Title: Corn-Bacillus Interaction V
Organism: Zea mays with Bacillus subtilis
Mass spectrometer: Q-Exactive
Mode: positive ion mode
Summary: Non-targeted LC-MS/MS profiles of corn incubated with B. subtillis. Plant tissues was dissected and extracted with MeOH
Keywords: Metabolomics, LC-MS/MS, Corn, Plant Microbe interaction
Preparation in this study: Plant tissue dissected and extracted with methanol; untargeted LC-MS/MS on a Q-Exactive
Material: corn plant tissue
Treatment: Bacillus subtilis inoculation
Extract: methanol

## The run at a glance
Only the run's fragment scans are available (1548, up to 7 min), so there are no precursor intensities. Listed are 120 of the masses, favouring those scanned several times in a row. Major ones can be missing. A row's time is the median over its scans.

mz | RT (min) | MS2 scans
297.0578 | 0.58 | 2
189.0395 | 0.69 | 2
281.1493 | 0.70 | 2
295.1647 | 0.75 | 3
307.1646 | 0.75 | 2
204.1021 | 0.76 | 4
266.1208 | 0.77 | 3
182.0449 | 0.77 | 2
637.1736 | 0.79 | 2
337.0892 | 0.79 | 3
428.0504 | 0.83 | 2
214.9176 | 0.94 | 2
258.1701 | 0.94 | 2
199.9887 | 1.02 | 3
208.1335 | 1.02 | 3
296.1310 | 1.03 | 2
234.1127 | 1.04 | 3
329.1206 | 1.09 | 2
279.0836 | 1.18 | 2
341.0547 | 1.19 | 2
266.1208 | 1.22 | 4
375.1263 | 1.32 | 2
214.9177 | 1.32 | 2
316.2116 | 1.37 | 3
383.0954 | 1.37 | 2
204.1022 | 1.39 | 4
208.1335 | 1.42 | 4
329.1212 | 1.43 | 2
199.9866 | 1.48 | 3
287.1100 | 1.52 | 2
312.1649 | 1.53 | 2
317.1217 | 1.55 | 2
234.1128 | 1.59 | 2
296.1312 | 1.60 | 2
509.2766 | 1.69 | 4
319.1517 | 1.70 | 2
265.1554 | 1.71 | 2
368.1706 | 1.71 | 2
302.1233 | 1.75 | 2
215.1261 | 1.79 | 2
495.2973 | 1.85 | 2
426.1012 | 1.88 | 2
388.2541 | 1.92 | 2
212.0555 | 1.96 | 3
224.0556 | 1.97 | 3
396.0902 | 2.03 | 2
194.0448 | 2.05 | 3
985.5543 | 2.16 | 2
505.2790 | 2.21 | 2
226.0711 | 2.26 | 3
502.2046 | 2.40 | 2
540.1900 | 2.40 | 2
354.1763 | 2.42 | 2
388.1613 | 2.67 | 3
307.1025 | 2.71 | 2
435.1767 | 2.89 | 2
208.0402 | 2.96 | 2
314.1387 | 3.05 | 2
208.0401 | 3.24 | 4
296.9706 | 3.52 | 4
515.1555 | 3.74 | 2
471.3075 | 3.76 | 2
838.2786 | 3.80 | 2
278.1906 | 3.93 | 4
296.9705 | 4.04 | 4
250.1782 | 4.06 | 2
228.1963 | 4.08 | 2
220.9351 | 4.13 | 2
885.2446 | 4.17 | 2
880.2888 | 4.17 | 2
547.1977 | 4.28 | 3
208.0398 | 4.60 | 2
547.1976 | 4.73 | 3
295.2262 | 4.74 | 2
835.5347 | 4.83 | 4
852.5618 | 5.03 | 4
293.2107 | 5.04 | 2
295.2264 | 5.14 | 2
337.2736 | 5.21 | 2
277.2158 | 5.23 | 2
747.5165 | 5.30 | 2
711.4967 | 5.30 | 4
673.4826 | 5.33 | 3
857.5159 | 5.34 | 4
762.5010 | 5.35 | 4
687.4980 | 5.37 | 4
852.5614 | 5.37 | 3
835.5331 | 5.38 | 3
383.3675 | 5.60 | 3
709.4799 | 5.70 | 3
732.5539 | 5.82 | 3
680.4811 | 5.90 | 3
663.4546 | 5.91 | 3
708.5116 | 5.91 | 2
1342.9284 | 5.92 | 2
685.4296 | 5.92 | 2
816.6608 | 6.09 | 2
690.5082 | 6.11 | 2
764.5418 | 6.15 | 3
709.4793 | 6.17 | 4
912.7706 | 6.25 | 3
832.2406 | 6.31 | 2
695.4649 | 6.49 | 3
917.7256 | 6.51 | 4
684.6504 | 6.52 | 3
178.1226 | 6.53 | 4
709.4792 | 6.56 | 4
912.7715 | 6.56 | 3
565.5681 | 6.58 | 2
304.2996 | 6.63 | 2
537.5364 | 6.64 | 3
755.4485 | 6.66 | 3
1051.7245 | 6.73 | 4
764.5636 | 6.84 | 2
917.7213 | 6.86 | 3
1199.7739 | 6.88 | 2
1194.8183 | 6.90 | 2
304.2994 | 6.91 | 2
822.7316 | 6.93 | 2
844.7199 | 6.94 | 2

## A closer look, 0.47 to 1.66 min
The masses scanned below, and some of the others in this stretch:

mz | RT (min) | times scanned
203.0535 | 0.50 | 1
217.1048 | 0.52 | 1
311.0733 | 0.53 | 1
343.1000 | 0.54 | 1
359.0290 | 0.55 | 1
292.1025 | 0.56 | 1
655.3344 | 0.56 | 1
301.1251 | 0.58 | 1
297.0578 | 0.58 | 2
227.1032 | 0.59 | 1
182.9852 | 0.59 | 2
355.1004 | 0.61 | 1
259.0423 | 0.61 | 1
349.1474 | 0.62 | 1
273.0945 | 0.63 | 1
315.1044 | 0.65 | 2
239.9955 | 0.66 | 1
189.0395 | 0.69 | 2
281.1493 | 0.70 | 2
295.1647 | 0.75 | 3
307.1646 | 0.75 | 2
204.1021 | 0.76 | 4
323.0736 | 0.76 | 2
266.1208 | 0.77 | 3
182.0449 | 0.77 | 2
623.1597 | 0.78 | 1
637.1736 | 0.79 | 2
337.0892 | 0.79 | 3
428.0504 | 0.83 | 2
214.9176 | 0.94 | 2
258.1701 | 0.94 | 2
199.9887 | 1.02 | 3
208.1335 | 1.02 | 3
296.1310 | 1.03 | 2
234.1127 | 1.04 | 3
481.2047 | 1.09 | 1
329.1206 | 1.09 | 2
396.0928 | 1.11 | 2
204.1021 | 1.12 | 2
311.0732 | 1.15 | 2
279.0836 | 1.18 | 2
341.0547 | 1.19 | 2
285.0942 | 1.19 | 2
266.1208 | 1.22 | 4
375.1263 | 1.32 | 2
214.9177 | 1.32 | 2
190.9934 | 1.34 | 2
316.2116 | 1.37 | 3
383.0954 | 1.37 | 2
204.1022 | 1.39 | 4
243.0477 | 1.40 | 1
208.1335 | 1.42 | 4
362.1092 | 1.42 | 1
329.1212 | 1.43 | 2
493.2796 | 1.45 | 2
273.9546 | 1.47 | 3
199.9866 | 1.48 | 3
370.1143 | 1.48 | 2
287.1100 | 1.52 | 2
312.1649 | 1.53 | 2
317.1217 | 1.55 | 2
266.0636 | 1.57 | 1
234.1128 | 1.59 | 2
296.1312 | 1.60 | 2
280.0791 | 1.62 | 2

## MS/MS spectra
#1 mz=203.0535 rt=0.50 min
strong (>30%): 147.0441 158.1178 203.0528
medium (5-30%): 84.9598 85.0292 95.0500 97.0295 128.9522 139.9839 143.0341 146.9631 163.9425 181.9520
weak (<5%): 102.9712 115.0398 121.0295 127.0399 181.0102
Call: Tentative composition C6H12NaO6+. This scan alone may not settle the call. Much of the strong signal is not assigned to this ion.

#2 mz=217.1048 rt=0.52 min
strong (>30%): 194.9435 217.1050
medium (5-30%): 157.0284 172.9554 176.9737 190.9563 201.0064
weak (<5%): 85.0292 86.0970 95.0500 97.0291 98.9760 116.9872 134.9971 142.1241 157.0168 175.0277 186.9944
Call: Likely inorganic or metal-containing ion. This scan alone may not settle the call.

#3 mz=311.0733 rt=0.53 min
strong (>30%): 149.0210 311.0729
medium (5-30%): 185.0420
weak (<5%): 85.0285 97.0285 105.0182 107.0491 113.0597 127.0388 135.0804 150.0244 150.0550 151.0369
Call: Tentative composition C12H16NaO8+. Possibly formed in the source.
Peak formulas, by exact mass: m/z 85.0285 C4H5O2+; m/z 97.0285 C5H5O2+; m/z 105.0182 C3H5O4+; m/z 107.0491 C7H7O+; m/z 113.0597 C6H9O2+; m/z 127.0388 C6H7O3+; m/z 135.0804 C9H11O+; m/z 149.0210 C6H6NaO3+; m/z 151.0369 C6H8NaO3+; m/z 185.0420 C6H10NaO5+; m/z 311.0729 C12H16NaO8+ (precursor)

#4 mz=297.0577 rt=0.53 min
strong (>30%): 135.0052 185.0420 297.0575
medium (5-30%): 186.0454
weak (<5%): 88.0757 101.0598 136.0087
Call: Tentative composition C11H14NaO8+.
Peak formulas, by exact mass: m/z 135.0052 C5H4NaO3+; m/z 185.0420 C6H10NaO5+; m/z 297.0575 C11H14NaO8+ (precursor)
Structure candidates for C11H14O8 [M+Na]+, most likely first: O=C(OC1OC(CO)C(O)C(O)C1O)c1ccco1 (in silico), p=13%; Erigeroside, O=c1ccocc1OC1OC(CO)C(O)C(O)C1O, p=3%; something else, p=84%

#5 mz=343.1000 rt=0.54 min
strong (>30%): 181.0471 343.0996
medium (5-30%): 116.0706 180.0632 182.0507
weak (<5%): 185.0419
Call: Tentative composition C13H20NaO9+.
Peak formulas, by exact mass: m/z 181.0471 C7H10NaO4+; m/z 185.0419 C6H10NaO5+; m/z 343.0996 C13H20NaO9+ (precursor)

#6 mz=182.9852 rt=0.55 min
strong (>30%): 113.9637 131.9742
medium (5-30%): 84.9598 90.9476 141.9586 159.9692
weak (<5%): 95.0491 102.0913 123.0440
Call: Likely inorganic or metal-containing ion.

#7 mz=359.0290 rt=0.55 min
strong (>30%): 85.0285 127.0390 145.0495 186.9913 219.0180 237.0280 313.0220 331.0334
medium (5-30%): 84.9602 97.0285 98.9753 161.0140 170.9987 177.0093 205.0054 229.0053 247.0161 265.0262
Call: Neutral losses: CO to 331.0334. Fragments with one fitting formula: 145.0495 C6H9O4+, 127.0390 C6H7O3+, 97.0285 C5H5O2+, 85.0285 C4H5O2+.

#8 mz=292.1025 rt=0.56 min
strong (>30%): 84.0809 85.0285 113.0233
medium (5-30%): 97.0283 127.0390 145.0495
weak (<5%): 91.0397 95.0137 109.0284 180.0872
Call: Tentative composition C11H18NO8+.
Peak formulas, by exact mass: m/z 85.0285 C4H5O2+; m/z 97.0283 C5H5O2+; m/z 109.0284 C6H5O2+; m/z 113.0233 C5H5O3+; m/z 127.0390 C6H7O3+; m/z 145.0495 C6H9O4+; m/z 180.0872 C6H14NO5+

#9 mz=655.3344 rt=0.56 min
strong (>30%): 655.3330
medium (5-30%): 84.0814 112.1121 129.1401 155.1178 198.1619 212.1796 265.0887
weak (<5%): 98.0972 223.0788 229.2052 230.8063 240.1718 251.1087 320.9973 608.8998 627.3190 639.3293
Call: C34H47N4O9+; most likely C34H46N4O9 as [M+H]+. No structure assigned. This scan alone may not settle the call.
Peak formulas, by exact mass: m/z 84.0814 C5H10N+; m/z 98.0972 C6H12N+; m/z 112.1121 C7H14N+; m/z 155.1178 C8H15N2O+; m/z 265.0887 C20H11N+•; m/z 655.3330 C34H47N4O9+ (precursor)

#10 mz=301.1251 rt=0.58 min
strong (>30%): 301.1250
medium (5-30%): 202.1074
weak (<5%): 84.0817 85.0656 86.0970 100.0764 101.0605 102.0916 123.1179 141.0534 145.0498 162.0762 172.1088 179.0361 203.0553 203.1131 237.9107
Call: Fragments with one fitting formula: 162.0762 C6H12NO4+, 145.0498 C6H9O4+, 86.0970 C5H12N+.

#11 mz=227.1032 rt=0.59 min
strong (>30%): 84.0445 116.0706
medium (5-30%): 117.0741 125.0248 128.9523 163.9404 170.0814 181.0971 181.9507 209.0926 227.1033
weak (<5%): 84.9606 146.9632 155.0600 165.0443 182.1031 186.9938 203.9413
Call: Tentatively PyroGlu-Pro, O=C1CCC(C(=O)N2CCCC2C(=O)O)N1 or a related isomer (C10H14N2O4, [M+H]+).
Peak formulas, by exact mass: m/z 84.0445 C4H6NO+; m/z 116.0706 C5H10NO2+; m/z 155.0600 C10H7N2+; m/z 170.0814 C8H12NO3+ (loss of C2H3NO); m/z 181.0971 C9H13N2O2+ (loss of CH2O2); m/z 209.0926 C10H13N2O3+ (loss of H2O); m/z 227.1033 C10H15N2O4+ (precursor)
Structure candidates for C10H14N2O4 [M+H]+, most likely first: PyroGlu-Pro, O=C1CCC(C(=O)N2CCCC2C(=O)O)N1, p=20%; CC1=NC(C(=O)N2CCCC2C(=O)O)CO1, p=5%; something else, p=75%

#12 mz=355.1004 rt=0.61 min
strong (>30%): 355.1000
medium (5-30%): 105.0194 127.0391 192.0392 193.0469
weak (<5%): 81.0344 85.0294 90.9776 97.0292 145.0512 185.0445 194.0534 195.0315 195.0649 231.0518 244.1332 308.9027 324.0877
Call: Tentatively Leonuriside A, COc1cc(O)cc(OC)c1OC1OC(CO)C(O)C(O)C1O or a related isomer (C14H20O9, [M+Na]+).
Peak formulas, by exact mass: m/z 81.0344 C5H5O+; m/z 85.0294 C4H5O2+; m/z 97.0292 C5H5O2+; m/z 127.0391 C6H7O3+; m/z 185.0445 C8H9O5+; m/z 192.0392 C8H9NaO4+•; m/z 193.0469 C8H10NaO4+; m/z 195.0649 C10H11O4+; m/z 355.1000 C14H20NaO9+ (precursor)
Structure candidates for C14H20O9 [M+Na]+, most likely first: Leonuriside A, COc1cc(O)cc(OC)c1OC1OC(CO)C(O)C(O)C1O, p=18%; Koaburaside, COc1cc(OC2OC(CO)C(O)C(O)C2O)cc(OC)c1O, p=8%; something else, p=74%

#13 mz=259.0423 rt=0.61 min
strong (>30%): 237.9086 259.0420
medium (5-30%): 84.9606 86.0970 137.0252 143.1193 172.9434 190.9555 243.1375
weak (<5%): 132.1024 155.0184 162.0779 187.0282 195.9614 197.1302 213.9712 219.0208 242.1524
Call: No confident match or formula.

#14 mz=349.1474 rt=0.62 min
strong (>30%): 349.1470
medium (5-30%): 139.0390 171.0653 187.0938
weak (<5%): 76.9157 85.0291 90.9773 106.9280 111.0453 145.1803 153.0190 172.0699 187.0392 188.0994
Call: C13H26NaO9+; most likely C13H26O9 as [M+Na]+. No structure assigned.
Peak formulas, by exact mass: m/z 85.0291 C4H5O2+; m/z 139.0390 C7H7O3+; m/z 153.0190 C7H5O4+; m/z 171.0653 C8H11O4+; m/z 187.0938 C7H16NaO4+; m/z 349.1470 C13H26NaO9+ (precursor)

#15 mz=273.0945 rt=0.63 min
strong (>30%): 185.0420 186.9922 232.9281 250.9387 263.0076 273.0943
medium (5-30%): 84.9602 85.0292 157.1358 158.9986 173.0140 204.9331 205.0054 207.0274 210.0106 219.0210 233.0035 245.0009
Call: Tentative composition C10H18NaO7+. This scan alone may not settle the call. Much of the strong signal is not assigned to this ion.

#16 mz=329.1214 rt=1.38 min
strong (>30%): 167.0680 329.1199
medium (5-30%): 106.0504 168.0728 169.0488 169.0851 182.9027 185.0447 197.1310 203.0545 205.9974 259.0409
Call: C13H22NaO8+; most likely C13H22O8 as [M+Na]+. No structure assigned.
Peak formulas, by exact mass: m/z 167.0680 C7H12NaO3+; m/z 169.0488 C8H9O4+; m/z 169.0851 C9H13O3+; m/z 185.0447 C8H9O5+; m/z 203.0545 C8H11O6+; m/z 329.1199 C13H22NaO8+ (precursor)

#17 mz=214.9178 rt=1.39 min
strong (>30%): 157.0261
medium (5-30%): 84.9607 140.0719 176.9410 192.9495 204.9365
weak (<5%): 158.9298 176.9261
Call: Likely inorganic or metal-containing ion. This scan alone may not settle the call.

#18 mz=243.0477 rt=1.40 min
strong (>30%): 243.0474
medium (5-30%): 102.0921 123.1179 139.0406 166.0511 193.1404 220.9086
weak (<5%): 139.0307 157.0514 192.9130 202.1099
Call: Tentative composition C8H12NaO7+. This ion alone may not settle the call.

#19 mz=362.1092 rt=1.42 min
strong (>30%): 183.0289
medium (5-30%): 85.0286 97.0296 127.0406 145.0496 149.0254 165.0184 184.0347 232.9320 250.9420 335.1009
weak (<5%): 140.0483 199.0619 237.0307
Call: C14H20NO10+; most likely C14H16O10 as [M+NH4]+. No structure assigned.
Peak formulas, by exact mass: m/z 85.0286 C4H5O2+; m/z 145.0496 C6H9O4+; m/z 165.0184 C8H5O4+; m/z 183.0289 C8H7O5+

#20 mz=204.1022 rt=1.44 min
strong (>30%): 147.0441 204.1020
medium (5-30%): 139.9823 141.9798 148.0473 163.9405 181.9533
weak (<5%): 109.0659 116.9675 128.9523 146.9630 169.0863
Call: Tentative composition C12H14NO2+.
Peak formulas, by exact mass: m/z 147.0441 C9H7O2+ (loss of C3H7N); m/z 204.1020 C12H14NO2+ (precursor)

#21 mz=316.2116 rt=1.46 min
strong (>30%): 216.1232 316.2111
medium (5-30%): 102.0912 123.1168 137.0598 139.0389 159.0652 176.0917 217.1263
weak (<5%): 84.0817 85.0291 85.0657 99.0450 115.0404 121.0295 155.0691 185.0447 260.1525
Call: Tentatively COC(=O)CCC(=O)OCCN1C(C)(C)CC(O)CC1(C)C (C16H29NO5, [M+H]+).
Peak formulas, by exact mass: m/z 84.0817 C5H10N+; m/z 85.0657 C5H9O+; m/z 99.0450 C5H7O2+; m/z 102.0912 C5H12NO+; m/z 123.1168 C9H15+; m/z 137.0598 C8H9O2+; m/z 139.0389 C7H7O3+; m/z 159.0652 C7H11O4+; m/z 176.0917 C7H14NO4+; m/z 216.1232 C10H18NO4+; m/z 316.2111 C16H30NO5+ (precursor)
Structure candidates for C16H29NO5 [M+H]+, most likely first: COC(=O)CCC(=O)OCCN1C(C)(C)CC(O)CC1(C)C, p=62%; C=C(CC(=O)OC)OOCCN1C(C)(C)CC(O)CC1(C)C, p=6%; COC(=O)CCC(=O)OCCN1C(C)(C)CCC(O)C1(C)C, p=3%; something else, p=29%

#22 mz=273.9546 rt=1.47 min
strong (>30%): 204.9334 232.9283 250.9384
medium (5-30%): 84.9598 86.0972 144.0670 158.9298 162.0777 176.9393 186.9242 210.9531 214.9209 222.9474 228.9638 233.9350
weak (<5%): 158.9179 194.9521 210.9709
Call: Likely inorganic or metal-containing ion.

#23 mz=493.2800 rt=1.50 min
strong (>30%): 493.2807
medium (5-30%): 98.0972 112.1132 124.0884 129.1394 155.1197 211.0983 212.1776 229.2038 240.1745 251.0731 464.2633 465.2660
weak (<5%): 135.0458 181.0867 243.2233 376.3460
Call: Tentative composition C28H37N4O4+. This scan alone may not settle the call.

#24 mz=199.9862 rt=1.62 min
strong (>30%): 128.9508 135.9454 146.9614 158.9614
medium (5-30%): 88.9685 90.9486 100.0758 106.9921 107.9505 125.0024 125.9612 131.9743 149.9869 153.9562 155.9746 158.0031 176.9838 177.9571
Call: Likely inorganic or metal-containing ion.

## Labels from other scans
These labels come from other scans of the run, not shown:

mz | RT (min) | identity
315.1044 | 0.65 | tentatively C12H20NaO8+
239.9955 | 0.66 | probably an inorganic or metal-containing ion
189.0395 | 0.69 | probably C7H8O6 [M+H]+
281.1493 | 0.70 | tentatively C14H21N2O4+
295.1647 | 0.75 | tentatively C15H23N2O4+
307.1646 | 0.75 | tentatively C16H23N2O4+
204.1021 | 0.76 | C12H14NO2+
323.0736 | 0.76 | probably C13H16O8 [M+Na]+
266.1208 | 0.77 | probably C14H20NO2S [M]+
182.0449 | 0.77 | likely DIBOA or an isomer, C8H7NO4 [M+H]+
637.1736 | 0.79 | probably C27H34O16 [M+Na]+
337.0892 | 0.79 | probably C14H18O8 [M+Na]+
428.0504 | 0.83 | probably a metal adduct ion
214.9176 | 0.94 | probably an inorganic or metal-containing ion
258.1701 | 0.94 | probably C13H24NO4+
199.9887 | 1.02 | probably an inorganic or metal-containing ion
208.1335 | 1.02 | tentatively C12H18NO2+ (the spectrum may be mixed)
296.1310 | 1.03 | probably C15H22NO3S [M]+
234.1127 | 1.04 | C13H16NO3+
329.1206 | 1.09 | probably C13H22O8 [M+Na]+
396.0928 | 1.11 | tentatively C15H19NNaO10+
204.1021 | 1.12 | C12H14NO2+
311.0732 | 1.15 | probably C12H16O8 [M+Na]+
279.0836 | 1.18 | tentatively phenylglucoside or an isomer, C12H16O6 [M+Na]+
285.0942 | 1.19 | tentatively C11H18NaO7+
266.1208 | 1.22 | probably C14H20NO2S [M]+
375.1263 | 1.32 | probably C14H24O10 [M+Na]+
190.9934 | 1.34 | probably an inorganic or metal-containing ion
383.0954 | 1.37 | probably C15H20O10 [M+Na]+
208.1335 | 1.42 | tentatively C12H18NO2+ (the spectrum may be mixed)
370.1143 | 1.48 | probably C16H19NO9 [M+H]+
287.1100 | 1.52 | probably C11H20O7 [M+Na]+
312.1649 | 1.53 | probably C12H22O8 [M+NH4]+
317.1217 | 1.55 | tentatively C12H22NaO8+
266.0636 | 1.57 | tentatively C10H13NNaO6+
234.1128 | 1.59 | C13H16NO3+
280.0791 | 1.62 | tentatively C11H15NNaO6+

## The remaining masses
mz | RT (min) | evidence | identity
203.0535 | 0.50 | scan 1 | tentatively C6H12NaO6+ (the spectrum may be mixed)
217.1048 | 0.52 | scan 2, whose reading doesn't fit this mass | unlabelled
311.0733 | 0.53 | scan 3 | tentatively C12H16NaO8+
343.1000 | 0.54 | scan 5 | tentatively C13H20NaO9+
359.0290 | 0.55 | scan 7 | unlabelled
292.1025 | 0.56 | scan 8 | tentatively C11H18NO8+
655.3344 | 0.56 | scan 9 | probably C34H46N4O9 [M+H]+
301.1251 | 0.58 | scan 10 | unlabelled
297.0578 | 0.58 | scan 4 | tentatively C11H14NaO8+
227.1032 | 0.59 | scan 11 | tentatively PyroGlu-Pro or an isomer, C10H14N2O4 [M+H]+
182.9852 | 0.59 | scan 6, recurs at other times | probably an inorganic or metal-containing ion (perhaps background, or a peak's tail)
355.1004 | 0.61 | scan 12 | tentatively Leonuriside A or an isomer, C14H20O9 [M+Na]+
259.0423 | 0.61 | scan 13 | unlabelled
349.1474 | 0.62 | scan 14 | probably C13H26O9 [M+Na]+
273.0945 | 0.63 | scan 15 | tentatively C10H18NaO7+ (the spectrum may be mixed)
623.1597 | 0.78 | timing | probably [2M+Na]+ of the molecule that gives 323.0736 (C13H16O8)
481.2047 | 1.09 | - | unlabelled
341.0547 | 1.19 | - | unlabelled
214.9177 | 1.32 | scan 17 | probably an inorganic or metal-containing ion
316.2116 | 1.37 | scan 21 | tentatively COC(=O)CCC(=O)OCCN1C(C)(C)CC(O)CC1(C)C, C16H29NO5 [M+H]+, usually a lab contaminant
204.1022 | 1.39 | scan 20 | tentatively C12H14NO2+
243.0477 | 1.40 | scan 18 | tentatively C8H12NaO7+
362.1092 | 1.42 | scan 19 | probably C14H16O10 [M+NH4]+
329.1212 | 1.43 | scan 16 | probably C13H22O8 [M+Na]+
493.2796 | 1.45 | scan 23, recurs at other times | tentatively C28H37N4O4+ (perhaps background, or a peak's tail)
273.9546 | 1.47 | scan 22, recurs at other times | probably an inorganic or metal-containing ion (perhaps background, or a peak's tail)
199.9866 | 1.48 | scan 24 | probably an inorganic or metal-containing ion
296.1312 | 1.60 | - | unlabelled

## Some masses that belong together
- At 0.76 min, 2 masses probably come from one molecule, C13H16O8: 323.0736 [M+Na]+ and 623.1597 [2M+Na]+.